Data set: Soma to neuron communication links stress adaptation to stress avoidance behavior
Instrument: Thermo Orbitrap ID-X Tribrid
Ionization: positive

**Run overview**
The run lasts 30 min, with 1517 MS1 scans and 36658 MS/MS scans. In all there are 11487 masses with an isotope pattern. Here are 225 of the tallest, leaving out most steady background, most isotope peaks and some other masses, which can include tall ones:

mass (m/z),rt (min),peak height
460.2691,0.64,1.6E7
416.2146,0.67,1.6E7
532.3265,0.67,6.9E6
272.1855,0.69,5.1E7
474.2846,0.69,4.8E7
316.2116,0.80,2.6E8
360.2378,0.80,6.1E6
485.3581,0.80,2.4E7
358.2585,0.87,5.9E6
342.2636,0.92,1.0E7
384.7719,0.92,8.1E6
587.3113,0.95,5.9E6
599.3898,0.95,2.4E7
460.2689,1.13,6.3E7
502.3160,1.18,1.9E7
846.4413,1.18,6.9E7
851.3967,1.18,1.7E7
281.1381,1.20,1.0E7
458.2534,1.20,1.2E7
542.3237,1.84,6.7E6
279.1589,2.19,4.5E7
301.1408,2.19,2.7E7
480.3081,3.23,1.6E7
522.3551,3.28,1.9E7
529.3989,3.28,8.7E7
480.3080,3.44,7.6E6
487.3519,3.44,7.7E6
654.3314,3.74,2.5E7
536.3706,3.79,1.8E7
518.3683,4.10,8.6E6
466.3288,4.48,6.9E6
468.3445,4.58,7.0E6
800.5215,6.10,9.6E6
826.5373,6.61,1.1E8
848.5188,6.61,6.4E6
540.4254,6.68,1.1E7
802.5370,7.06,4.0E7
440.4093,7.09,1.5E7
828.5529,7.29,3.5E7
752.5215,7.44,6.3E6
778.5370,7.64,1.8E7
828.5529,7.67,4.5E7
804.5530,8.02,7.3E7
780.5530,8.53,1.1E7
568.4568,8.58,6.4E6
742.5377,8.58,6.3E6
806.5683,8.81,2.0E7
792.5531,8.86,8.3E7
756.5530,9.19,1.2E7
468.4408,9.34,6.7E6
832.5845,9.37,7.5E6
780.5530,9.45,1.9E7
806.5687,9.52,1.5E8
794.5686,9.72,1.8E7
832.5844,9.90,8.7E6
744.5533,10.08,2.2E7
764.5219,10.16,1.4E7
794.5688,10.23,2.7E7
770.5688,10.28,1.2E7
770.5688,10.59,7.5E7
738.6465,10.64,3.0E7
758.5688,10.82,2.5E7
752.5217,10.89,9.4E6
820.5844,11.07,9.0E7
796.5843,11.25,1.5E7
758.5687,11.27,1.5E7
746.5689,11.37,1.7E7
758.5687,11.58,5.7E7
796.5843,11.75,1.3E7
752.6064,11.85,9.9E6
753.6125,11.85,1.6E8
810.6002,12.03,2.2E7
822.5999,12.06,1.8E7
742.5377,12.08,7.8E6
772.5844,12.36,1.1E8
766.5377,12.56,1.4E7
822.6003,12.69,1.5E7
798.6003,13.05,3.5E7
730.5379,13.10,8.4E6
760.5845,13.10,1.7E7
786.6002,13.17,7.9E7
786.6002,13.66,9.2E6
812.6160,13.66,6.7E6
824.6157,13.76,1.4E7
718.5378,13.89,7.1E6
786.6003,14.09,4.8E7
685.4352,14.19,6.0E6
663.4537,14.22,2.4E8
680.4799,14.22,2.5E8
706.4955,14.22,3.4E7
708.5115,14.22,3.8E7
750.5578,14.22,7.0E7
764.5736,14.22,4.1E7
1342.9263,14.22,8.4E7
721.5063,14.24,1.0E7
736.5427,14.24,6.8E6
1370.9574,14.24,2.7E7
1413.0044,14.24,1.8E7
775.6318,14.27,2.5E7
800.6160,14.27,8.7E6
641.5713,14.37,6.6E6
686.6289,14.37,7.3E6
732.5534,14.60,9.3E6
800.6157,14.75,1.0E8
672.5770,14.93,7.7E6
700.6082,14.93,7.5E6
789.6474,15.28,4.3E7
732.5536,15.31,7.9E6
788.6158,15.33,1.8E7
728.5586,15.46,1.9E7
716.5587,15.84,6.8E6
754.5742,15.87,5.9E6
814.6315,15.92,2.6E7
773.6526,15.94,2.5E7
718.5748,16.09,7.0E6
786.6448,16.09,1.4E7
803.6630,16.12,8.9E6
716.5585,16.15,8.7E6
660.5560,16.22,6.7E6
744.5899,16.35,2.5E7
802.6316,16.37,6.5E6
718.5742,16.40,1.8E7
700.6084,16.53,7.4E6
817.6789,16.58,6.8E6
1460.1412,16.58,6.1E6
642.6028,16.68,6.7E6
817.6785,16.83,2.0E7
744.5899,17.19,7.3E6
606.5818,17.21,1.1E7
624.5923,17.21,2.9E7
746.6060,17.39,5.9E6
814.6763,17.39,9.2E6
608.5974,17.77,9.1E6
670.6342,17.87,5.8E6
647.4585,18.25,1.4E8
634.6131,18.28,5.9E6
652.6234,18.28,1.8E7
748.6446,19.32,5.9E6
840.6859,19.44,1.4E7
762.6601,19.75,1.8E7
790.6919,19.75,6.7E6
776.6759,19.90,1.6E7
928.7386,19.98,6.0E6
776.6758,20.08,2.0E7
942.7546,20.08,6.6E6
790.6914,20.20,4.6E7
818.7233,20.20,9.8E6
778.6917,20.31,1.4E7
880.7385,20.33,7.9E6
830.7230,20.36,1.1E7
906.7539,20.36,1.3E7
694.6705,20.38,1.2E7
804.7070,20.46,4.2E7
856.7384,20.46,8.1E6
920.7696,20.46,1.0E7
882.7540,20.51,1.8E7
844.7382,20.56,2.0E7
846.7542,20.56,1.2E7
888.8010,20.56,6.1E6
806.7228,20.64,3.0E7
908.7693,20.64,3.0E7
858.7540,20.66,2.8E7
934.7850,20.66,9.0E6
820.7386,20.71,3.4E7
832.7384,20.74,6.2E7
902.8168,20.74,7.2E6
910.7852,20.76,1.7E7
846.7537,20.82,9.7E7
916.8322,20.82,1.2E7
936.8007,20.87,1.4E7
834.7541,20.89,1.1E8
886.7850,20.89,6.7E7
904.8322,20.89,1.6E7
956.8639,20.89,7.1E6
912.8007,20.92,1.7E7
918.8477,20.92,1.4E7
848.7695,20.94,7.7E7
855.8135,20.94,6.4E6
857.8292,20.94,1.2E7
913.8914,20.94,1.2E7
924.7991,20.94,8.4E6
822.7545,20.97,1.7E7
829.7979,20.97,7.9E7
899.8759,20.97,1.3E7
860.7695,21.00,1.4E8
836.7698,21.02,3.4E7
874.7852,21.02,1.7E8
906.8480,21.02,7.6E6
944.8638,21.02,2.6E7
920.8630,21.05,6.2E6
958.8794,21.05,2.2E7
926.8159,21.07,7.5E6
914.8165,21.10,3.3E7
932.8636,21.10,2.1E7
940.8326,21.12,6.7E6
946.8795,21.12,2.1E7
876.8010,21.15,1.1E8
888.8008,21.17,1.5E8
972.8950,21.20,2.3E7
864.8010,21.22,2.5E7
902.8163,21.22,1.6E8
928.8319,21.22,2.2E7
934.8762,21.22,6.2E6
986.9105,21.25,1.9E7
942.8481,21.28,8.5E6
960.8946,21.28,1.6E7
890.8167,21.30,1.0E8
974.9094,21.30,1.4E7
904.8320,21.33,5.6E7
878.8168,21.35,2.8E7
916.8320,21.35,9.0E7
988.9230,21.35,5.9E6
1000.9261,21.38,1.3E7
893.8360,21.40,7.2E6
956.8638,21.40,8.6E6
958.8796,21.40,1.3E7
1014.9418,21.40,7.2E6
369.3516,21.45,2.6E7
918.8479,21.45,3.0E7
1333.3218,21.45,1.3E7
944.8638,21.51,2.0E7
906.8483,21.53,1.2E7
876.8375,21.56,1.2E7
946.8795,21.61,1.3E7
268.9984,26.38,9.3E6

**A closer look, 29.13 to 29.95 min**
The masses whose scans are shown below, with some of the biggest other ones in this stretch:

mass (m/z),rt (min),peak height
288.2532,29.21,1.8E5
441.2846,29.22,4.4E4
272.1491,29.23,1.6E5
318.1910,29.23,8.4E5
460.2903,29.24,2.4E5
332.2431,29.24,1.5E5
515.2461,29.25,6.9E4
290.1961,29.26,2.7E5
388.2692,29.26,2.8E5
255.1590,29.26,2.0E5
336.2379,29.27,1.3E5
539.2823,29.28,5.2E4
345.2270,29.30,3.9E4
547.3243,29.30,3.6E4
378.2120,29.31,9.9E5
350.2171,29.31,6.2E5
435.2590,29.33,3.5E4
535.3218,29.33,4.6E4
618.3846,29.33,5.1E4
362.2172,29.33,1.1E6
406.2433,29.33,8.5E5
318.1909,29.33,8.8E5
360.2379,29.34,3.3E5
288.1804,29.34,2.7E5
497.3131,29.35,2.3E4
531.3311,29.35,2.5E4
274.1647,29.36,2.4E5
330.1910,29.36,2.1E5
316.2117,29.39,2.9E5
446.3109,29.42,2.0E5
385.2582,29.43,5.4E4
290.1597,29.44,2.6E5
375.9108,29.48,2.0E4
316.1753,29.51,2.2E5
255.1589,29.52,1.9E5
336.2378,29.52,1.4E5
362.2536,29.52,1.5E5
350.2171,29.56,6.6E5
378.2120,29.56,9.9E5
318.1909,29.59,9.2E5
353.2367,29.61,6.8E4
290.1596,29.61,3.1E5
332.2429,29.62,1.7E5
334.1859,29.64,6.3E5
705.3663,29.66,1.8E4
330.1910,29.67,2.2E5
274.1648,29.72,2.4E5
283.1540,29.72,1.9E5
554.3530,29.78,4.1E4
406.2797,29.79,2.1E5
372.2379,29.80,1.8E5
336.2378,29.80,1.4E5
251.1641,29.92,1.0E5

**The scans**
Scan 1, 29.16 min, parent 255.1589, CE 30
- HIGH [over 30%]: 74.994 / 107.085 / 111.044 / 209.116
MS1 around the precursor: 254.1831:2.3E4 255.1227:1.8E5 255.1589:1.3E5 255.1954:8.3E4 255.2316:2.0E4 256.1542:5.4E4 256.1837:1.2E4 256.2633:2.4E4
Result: Composition C14H23O4+; not identified further.
Possible structures for C14H22O4 [M+H]+ (probability): CCOC(=O)C(C)=CC1COC2(CCCCC2)O1, p=9%; diethyl 2-hepta-1,6-dien-4-ylpropanedioate, C=CCC(CC=C)C(C(=O)OCC)C(=O)OCC, p=4%; none of these, p=87%

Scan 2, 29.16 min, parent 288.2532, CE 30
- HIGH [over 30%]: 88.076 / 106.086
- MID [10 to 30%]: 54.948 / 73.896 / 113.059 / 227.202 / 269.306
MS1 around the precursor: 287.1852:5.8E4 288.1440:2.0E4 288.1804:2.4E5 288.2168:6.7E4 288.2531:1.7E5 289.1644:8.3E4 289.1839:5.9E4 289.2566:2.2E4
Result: Assigned product ions: 106.086 C4H12NO2+, 88.076 C4H10NO+. [M+H]+ of C16H33NO3: Lauryl diethanolamide, CCCCCCCCCCCC(=O)N(CCO)CCO, or an isomer much like it.
Possible structures for C16H33NO3 [M+H]+ (probability): Lauryl diethanolamide, CCCCCCCCCCCC(=O)N(CCO)CCO, p=15%; none of these, p=85%

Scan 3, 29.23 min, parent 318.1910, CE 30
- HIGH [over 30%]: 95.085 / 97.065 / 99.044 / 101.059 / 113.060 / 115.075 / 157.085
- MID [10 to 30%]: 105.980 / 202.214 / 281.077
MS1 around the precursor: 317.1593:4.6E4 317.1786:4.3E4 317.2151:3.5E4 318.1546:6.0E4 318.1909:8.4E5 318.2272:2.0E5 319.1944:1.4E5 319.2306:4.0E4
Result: Assigned ions: 115.075 C6H11O2+, 101.059 C5H9O2+, 99.044 C5H7O2+, 97.065 C6H9O+. Ion C15H28NO6+, likely [M+NH4]+ of C15H24O6; structure open.

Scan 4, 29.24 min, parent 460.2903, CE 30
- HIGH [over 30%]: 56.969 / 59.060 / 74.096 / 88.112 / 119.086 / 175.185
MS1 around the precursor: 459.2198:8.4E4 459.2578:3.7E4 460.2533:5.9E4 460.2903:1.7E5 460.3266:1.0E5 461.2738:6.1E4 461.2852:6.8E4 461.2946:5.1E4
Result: Best ion formula, uncertain: C23H42NO8+. A better scan would help confirm this. The spectrum may be mixed.

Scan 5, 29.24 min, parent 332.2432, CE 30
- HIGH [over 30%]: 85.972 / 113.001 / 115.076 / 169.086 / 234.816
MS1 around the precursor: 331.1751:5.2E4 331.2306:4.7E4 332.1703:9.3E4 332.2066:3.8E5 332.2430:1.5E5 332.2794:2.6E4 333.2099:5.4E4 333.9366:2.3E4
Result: Best ion formula, uncertain: C17H34NO5+. A better scan would help confirm this. Some main peaks are unassigned, so the spectrum may be mixed. The spectrum may be mixed.

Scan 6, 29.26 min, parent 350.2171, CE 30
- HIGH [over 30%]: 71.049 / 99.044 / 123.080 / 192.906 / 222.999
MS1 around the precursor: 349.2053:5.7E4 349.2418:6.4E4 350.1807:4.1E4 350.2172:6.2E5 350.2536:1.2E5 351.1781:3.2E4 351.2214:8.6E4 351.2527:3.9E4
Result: Assigned ions: 123.080 C8H11O+, 99.044 C5H7O2+. Best ion formula, uncertain: C16H32NO7+.

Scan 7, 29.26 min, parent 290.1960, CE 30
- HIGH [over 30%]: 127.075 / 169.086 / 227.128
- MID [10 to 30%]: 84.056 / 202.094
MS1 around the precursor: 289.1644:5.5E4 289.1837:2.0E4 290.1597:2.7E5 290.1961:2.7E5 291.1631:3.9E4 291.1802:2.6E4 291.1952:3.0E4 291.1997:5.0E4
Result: Best ion formula, uncertain: C14H28NO5+. A better scan would help confirm this. Some main peaks are unassigned, so the spectrum may be mixed. The spectrum may be mixed.

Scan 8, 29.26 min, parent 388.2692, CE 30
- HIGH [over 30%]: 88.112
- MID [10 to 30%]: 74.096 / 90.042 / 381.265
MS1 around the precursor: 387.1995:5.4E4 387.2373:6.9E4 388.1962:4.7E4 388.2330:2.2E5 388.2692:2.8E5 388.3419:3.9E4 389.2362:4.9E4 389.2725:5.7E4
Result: Best ion formula, uncertain: C20H38NO6+. A better scan would help confirm this. The spectrum may be mixed.

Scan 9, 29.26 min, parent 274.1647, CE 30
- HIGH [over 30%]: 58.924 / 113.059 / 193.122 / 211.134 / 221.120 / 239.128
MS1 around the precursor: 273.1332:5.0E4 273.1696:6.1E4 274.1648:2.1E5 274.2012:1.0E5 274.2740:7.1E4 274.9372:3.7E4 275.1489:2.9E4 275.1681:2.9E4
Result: Assigned ions: 239.128 C13H19O4+, 211.134 C12H19O3+, 193.122 C12H17O2+, 113.059 C6H9O2+. Ion C13H24NO5+, likely [M+NH4]+ of C13H20O5; structure open.

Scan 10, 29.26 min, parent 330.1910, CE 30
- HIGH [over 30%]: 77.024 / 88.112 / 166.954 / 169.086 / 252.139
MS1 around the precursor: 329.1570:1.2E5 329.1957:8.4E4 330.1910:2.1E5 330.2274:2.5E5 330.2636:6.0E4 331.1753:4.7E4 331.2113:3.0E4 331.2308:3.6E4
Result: Fragments: 169.086 C9H13O3+, 88.112 C5H14N+. Best ion formula, uncertain: C16H28NO6+. The spectrum may be mixed.

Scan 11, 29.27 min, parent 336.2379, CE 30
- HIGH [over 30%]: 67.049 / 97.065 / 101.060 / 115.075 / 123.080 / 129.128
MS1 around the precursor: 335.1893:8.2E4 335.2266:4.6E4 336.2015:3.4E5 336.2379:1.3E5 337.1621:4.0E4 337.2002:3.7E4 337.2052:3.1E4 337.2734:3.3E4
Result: Fragment formulas: 123.080 C8H11O+, 115.075 C6H11O2+, 101.060 C5H9O2+, 97.065 C6H9O+. Composition C16H34NO6+; not identified further.

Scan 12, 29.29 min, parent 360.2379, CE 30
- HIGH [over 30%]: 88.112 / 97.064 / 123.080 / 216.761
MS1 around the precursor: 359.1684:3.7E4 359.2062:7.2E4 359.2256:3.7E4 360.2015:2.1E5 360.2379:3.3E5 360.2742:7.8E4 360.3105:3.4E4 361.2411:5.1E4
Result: Fragment formulas: 123.080 C8H11O+, 97.064 C6H9O+, 88.112 C5H14N+. Composition C18H34NO6+; not identified further.
Possible structures for C18H30O6 [M+NH4]+ (probability): 1,2-bis[(3R)-1,4-dioxaspiro[4.5]decan-3-yl]ethane-1,2-diol, OC(C1COC2(CCCCC2)O1)C(O)C1COC2(CCCCC2)O1, p=6%; dibutyl 1,4-dioxaspiro[4.5]decane-2,3-dicarboxylate, CCCCOC(=O)C1OC2(CCCCC2)OC1C(=O)OCCCC, p=5%; none of these, p=89%

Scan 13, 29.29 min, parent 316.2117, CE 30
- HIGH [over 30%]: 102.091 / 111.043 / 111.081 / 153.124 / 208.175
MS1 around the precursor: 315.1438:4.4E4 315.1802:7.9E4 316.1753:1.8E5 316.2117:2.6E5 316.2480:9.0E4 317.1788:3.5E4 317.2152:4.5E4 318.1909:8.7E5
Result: Fragments: 111.081 C7H11O+, 111.043 C6H7O2+, 102.091 C5H12NO+. Composition C16H30NO5+; not identified further.

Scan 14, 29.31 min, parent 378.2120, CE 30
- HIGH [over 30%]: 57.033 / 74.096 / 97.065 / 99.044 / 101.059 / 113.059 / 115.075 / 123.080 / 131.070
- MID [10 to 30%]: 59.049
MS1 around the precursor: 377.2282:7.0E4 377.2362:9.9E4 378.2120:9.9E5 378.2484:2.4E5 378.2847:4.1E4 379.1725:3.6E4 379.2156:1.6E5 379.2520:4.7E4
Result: Composition C17H32NO8+; not identified further.

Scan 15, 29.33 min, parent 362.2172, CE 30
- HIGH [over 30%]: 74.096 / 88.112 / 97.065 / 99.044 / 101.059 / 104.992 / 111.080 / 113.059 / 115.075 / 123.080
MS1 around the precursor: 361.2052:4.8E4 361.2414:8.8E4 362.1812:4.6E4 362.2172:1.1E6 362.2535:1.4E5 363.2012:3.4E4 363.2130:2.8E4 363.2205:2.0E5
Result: Peaks explained: 113.059 C6H9O2+, 99.044 C5H7O2+, 97.065 C6H9O+. Composition C17H32NO7+; not identified further.

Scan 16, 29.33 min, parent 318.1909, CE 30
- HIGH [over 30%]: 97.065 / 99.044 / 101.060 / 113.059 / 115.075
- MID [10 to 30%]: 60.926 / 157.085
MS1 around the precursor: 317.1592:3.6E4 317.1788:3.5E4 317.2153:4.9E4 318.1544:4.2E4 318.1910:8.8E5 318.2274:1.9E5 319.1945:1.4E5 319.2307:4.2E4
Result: Fragment formulas: 101.060 C5H9O2+, 99.044 C5H7O2+, 97.065 C6H9O+. Ion C15H28NO6+, likely [M+NH4]+ of C15H24O6; structure open.

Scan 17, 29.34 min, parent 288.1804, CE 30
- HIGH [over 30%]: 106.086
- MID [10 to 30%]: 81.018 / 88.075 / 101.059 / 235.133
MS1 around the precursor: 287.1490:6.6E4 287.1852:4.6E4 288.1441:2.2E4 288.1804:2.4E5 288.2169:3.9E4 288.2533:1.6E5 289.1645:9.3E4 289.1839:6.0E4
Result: Peaks explained: 235.133 C14H19O3+, 106.086 C4H12NO2+, 101.059 C5H9O2+, 88.075 C4H10NO+. Composition C14H26NO5+; not identified further.

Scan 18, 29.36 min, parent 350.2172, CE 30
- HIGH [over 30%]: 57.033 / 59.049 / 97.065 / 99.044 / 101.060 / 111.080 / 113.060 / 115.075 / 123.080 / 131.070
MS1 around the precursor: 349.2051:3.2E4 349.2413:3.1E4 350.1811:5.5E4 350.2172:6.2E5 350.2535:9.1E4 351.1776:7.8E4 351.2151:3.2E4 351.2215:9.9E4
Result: Peaks explained: 99.044 C5H7O2+, 97.065 C6H9O+. Composition C16H32NO7+; not identified further.

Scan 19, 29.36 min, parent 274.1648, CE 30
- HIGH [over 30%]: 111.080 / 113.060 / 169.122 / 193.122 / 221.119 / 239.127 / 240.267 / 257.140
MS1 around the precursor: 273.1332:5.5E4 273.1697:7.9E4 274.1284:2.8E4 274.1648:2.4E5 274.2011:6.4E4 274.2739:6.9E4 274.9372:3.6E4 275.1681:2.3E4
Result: Peaks explained: 239.127 C13H19O4+, 193.122 C12H17O2+, 113.060 C6H9O2+, 111.080 C7H11O+. Composition C13H24NO5+; not identified further.

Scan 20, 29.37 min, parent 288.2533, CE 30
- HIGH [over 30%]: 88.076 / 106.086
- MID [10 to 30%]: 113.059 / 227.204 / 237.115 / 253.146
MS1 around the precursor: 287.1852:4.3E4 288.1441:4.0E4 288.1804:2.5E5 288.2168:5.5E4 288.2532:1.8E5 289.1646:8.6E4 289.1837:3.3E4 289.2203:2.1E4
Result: Peaks explained: 113.059 C6H9O2+, 106.086 C4H12NO2+, 88.076 C4H10NO+. [M+H]+ of C16H33NO3: Lauryl diethanolamide, CCCCCCCCCCCC(=O)N(CCO)CCO, or an isomer much like it.
Possible structures for C16H33NO3 [M+H]+ (probability): Lauryl diethanolamide, CCCCCCCCCCCC(=O)N(CCO)CCO, p=15%; none of these, p=85%

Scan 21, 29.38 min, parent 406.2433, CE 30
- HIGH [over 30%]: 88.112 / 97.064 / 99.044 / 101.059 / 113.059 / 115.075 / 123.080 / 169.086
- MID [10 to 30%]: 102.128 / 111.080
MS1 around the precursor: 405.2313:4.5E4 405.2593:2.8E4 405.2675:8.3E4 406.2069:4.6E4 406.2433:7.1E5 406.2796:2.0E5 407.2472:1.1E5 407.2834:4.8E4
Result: Assigned product ions: 99.044 C5H7O2+, 97.064 C6H9O+. Best ion formula, uncertain: C19H36NO8+.

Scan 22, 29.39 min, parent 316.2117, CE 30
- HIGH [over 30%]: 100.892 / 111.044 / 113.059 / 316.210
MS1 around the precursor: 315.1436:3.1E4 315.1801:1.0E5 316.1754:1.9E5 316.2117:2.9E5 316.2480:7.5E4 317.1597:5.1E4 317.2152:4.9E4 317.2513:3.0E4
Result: Assigned product ions: 113.059 C6H9O2+, 111.044 C6H7O2+. Composition C16H30NO5+; not identified further.

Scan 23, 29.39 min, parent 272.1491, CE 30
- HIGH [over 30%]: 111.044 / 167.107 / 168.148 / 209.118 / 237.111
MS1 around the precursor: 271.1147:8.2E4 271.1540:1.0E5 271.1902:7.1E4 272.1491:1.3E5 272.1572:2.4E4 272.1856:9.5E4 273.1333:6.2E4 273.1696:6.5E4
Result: Peaks explained: 237.111 C13H17O4+, 209.118 C12H17O3+, 167.107 C10H15O2+, 111.044 C6H7O2+. Composition C13H22NO5+; not identified further.

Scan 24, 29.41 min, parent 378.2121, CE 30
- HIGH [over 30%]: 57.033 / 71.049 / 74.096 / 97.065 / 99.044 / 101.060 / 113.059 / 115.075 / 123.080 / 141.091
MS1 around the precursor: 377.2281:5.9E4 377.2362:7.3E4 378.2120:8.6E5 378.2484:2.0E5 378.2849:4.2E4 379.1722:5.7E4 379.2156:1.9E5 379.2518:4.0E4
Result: Assigned product ions: 99.044 C5H7O2+, 97.065 C6H9O+. Composition C17H32NO8+; not identified further.

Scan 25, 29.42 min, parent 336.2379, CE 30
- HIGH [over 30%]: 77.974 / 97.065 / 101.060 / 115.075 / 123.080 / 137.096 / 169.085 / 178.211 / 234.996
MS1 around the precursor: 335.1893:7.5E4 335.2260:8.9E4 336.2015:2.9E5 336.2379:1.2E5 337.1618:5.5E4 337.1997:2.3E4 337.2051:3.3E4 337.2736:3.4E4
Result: Assigned ions: 123.080 C8H11O+, 115.075 C6H11O2+, 101.060 C5H9O2+, 97.065 C6H9O+. Composition C16H34NO6+; not identified further.

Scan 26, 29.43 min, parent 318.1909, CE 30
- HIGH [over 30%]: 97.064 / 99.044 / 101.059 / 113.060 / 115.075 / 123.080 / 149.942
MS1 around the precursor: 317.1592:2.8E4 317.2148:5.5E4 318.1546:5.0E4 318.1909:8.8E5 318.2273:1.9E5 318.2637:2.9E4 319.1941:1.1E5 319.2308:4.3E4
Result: Best ion formula, uncertain: C15H28NO6+.

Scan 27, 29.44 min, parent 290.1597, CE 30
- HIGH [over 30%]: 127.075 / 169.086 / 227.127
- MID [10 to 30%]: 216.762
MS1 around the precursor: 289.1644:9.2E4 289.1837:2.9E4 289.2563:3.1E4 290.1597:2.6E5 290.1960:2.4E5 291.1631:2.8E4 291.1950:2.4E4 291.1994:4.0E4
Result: Assigned ions: 227.127 C12H19O4+, 169.086 C9H13O3+, 127.075 C7H11O2+. Composition C13H24NO6+; not identified further.
Possible structures for C13H23NO6 [M+H]+ (probability): diethyl 2-[(2S)-4-methyl-1-nitropentan-2-yl]propanedioate, CCOC(=O)C(C(=O)OCC)C(CC(C)C)C[N+](=O)[O-], p=18%; none of these, p=82%

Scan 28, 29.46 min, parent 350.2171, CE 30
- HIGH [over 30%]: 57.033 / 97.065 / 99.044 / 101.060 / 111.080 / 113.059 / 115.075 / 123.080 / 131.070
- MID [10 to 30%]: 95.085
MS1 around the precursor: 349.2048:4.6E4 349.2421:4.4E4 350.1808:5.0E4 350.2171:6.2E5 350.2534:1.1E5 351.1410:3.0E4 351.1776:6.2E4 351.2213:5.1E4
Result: Fragment formulas: 99.044 C5H7O2+, 97.065 C6H9O+. Composition C16H32NO7+; not identified further.

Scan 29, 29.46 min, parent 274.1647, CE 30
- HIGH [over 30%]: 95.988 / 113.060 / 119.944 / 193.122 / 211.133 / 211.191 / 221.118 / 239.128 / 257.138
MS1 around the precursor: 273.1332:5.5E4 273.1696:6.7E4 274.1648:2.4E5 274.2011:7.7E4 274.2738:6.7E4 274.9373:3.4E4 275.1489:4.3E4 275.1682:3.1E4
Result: Assigned product ions: 257.138 C13H21O5+, 239.128 C13H19O4+, 221.118 C13H17O3+, 211.133 C12H19O3+, 193.122 C12H17O2+, 113.060 C6H9O2+. Composition C13H24NO5+; not identified further.

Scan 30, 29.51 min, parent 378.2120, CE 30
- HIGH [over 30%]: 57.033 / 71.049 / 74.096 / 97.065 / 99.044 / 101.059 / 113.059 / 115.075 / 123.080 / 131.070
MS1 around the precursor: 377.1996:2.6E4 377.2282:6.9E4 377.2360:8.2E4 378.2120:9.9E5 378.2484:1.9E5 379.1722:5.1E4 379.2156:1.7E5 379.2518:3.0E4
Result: Fragment formulas: 123.080 C8H11O+, 115.075 C6H11O2+, 113.059 C6H9O2+, 99.044 C5H7O2+, 97.065 C6H9O+, 57.033 C3H5O+. Composition C17H32NO8+; not identified further.

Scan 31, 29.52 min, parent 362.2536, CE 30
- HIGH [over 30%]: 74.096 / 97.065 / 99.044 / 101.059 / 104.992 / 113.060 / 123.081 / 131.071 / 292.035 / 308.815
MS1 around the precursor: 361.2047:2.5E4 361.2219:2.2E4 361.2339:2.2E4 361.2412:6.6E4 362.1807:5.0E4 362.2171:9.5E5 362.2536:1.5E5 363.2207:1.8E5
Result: Assigned ions: 101.059 C5H9O2+, 99.044 C5H7O2+, 97.065 C6H9O+, 74.096 C4H12N+. Composition C18H36NO6+; not identified further.

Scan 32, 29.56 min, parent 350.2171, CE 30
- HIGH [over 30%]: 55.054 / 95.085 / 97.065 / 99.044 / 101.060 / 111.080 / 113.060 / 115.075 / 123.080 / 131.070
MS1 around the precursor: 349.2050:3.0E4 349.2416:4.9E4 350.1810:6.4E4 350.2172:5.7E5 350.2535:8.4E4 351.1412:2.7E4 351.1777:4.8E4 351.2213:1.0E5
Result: Fragment formulas: 123.080 C8H11O+, 113.060 C6H9O2+, 111.080 C7H11O+, 101.060 C5H9O2+, 99.044 C5H7O2+, 97.065 C6H9O+. Composition C16H32NO7+; not identified further.

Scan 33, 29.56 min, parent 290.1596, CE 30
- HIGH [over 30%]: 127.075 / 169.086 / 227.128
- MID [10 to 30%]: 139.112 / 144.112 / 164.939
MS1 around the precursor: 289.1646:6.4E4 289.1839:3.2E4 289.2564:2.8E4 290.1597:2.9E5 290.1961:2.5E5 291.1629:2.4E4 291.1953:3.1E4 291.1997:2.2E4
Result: Fragment formulas: 227.128 C12H19O4+, 169.086 C9H13O3+, 139.112 C9H15O+, 127.075 C7H11O2+. Composition C13H24NO6+; not identified further.

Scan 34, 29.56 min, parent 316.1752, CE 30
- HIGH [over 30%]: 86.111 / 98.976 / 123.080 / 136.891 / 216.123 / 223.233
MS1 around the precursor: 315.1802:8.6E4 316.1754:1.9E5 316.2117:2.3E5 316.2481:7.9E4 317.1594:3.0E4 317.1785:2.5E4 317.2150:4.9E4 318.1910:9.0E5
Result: Best ion formula, uncertain: C15H26NO6+. A better scan would help confirm this. The spectrum may be mixed.

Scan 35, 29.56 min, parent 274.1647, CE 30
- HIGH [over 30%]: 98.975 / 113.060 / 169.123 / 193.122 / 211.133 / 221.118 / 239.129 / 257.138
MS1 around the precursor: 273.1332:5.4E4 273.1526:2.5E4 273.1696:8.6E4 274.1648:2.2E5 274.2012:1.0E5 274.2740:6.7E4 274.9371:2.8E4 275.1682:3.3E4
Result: Losses from the precursor: NH3 to 257.138, H2O + NH3 to 239.129. Fragment formulas: 257.138 C13H21O5+, 211.133 C12H19O3+, 193.122 C12H17O2+, 113.060 C6H9O2+. Ion C13H24NO5+, likely [M+NH4]+ of C13H20O5; structure open. The spectrum may be mixed.

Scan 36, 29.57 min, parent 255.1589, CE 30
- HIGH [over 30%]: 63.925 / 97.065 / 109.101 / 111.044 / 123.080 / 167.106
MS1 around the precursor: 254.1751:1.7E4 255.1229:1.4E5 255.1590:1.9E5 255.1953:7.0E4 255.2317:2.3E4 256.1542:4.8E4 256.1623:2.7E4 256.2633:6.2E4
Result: Losses from the precursor: C6H10O4 to 109.101. Best ion formula, uncertain: C14H23O4+. The spectrum may be mixed.

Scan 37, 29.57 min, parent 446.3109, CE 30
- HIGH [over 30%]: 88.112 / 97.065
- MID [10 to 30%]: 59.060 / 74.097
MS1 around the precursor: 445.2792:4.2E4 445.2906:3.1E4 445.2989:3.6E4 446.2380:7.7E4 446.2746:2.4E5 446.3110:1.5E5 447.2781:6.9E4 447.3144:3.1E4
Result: Best ion formula, uncertain: C23H44NO7+. A better scan would help confirm this. The spectrum may be mixed.

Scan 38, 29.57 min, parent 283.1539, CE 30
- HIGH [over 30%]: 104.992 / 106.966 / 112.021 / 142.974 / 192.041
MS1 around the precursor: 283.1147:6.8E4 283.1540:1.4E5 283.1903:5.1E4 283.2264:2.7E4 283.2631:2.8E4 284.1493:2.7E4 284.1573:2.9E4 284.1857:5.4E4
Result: Composition C15H23O5+; not identified further. Possibly formed in the source. Some main peaks are unassigned, so the spectrum may be mixed. The spectrum may be mixed.

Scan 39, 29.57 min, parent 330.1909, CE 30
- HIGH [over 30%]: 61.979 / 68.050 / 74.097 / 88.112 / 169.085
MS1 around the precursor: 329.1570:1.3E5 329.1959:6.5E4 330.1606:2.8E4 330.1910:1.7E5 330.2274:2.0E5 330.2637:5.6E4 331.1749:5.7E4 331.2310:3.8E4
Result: Assigned ions: 169.085 C9H13O3+, 88.112 C5H14N+, 74.097 C4H12N+. Best ion formula, uncertain: C16H28NO6+. The spectrum may be mixed.

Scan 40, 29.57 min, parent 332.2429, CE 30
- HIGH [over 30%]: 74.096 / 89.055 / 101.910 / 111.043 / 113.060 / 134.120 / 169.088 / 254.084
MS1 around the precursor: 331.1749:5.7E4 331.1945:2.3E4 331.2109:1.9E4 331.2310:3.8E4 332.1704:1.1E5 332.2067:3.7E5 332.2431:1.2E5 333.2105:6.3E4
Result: Best ion formula, uncertain: C17H34NO5+. A better scan would help confirm this. The spectrum may be mixed.

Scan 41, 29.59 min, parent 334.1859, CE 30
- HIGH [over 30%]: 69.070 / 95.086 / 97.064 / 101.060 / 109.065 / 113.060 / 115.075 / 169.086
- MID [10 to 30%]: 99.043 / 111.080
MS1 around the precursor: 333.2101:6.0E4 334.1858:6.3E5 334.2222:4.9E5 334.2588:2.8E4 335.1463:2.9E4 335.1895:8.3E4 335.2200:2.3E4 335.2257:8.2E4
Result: Assigned ions: 169.086 C9H13O3+, 115.075 C6H11O2+, 113.060 C6H9O2+, 109.065 C7H9O+, 101.060 C5H9O2+, 97.064 C6H9O+. Ion C15H28NO7+, likely [M+NH4]+ of C15H24O7; structure open.

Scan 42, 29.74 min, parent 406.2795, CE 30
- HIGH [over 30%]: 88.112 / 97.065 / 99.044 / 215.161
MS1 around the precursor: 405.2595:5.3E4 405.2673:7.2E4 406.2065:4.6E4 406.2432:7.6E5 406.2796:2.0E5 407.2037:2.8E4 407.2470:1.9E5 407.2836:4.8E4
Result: Best ion formula, uncertain: C20H40NO7+. A better scan would help confirm this. The spectrum may be mixed.

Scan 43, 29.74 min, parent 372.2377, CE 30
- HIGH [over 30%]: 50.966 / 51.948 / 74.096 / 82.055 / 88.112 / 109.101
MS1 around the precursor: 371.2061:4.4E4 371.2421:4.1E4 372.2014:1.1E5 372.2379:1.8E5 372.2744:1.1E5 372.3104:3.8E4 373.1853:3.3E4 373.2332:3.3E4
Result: Best ion formula, uncertain: C19H34NO6+. Another ion of the same compound would help confirm this. The spectrum may be mixed.

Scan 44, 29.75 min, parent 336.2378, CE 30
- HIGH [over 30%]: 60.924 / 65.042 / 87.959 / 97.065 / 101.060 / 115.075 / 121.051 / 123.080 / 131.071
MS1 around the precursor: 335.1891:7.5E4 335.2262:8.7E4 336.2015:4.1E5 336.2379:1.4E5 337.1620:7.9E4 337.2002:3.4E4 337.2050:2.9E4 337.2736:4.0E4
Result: Peaks explained: 131.071 C6H11O3+, 123.080 C8H11O+, 115.075 C6H11O2+, 101.060 C5H9O2+, 97.065 C6H9O+. Best ion formula, uncertain: C16H34NO6+. The spectrum may be mixed.

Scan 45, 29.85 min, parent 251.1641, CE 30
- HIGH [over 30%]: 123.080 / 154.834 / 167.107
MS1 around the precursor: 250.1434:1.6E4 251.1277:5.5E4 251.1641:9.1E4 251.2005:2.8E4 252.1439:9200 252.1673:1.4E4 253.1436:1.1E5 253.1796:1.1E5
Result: Assigned product ions: 167.107 C10H15O2+, 123.080 C8H11O+. Composition C15H23O3+; not identified further.

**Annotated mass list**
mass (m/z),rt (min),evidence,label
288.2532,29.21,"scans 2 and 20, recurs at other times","Lauryl diethanolamide or an isomer, C16H33NO3 [M+H]+, usually a lab contaminant (perhaps background, or a peak's tail)"
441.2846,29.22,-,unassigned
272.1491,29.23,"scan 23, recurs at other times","C13H22NO5+ (perhaps background, or a peak's tail)"
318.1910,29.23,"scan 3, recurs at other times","probably C15H24O6 [M+NH4]+ (perhaps background, or a peak's tail)"
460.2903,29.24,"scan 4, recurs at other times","tentatively C23H42NO8+ (the spectrum may be mixed) (perhaps background, or a peak's tail)"
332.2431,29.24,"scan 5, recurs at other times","tentatively C17H34NO5+ (the spectrum may be mixed) (perhaps background, or a peak's tail)"
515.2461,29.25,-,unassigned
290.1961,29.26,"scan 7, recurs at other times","tentatively C14H28NO5+ (the spectrum may be mixed) (perhaps background, or a peak's tail)"
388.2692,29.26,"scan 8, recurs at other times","tentatively C20H38NO6+ (the spectrum may be mixed) (perhaps background, or a peak's tail)"
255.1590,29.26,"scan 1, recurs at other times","C14H23O4+ (perhaps background, or a peak's tail)"
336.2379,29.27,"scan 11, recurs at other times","C16H34NO6+ (perhaps background, or a peak's tail)"
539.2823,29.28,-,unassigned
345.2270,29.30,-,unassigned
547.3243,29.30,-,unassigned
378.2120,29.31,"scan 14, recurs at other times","C17H32NO8+ (perhaps background, or a peak's tail)"
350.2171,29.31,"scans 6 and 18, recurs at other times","tentatively C16H32NO7+ (perhaps background, or a peak's tail)"
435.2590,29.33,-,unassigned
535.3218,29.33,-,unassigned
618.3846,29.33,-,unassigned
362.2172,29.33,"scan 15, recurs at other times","C17H32NO7+ (perhaps background, or a peak's tail)"
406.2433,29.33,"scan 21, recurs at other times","tentatively C19H36NO8+ (perhaps background, or a peak's tail)"
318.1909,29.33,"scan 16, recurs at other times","probably C15H24O6 [M+NH4]+ (perhaps background, or a peak's tail)"
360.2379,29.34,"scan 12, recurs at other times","C18H34NO6+ (perhaps background, or a peak's tail)"
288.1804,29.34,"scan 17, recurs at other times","C14H26NO5+ (perhaps background, or a peak's tail)"
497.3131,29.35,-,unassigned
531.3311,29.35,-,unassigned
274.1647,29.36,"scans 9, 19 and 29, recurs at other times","probably C13H20O5 [M+NH4]+ (perhaps background, or a peak's tail)"
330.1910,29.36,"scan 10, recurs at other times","tentatively C16H28NO6+ (the spectrum may be mixed) (perhaps background, or a peak's tail)"
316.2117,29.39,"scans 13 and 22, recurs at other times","C16H30NO5+ (perhaps background, or a peak's tail)"
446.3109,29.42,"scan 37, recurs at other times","tentatively C23H44NO7+ (the spectrum may be mixed) (perhaps background, or a peak's tail)"
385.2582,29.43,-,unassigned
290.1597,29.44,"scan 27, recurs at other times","C13H24NO6+ (perhaps background, or a peak's tail)"
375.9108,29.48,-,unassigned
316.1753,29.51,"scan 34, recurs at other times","tentatively C15H26NO6+ (the spectrum may be mixed) (perhaps background, or a peak's tail)"
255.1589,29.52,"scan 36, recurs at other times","tentatively C14H23O4+ (the spectrum may be mixed) (perhaps background, or a peak's tail)"
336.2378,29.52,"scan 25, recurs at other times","C16H34NO6+ (perhaps background, or a peak's tail)"
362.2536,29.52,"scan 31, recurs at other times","C18H36NO6+ (perhaps background, or a peak's tail)"
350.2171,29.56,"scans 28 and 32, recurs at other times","C16H32NO7+ (perhaps background, or a peak's tail)"
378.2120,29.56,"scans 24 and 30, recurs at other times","C17H32NO8+ (perhaps background, or a peak's tail)"
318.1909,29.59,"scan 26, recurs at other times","tentatively C15H28NO6+ (perhaps background, or a peak's tail)"
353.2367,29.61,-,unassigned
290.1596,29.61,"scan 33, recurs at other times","C13H24NO6+ (perhaps background, or a peak's tail)"
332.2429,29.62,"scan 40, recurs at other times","tentatively C17H34NO5+ (the spectrum may be mixed) (perhaps background, or a peak's tail)"
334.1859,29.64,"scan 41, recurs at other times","probably C15H24O7 [M+NH4]+ (perhaps background, or a peak's tail)"
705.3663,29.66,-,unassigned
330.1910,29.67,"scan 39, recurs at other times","tentatively C16H28NO6+ (the spectrum may be mixed) (perhaps background, or a peak's tail)"
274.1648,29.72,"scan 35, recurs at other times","probably C13H20O5 [M+NH4]+ (the spectrum may be mixed) (perhaps background, or a peak's tail)"
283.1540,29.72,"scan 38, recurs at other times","probably C15H23O5+ (the spectrum may be mixed) (perhaps background, or a peak's tail)"
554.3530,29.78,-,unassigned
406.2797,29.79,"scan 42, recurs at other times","tentatively C20H40NO7+ (the spectrum may be mixed) (perhaps background, or a peak's tail)"
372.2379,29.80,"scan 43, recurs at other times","tentatively C19H34NO6+ (the spectrum may be mixed) (perhaps background, or a peak's tail)"
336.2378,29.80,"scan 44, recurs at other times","tentatively C16H34NO6+ (the spectrum may be mixed) (perhaps background, or a peak's tail)"
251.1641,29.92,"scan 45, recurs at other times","C15H23O3+ (perhaps background, or a peak's tail)"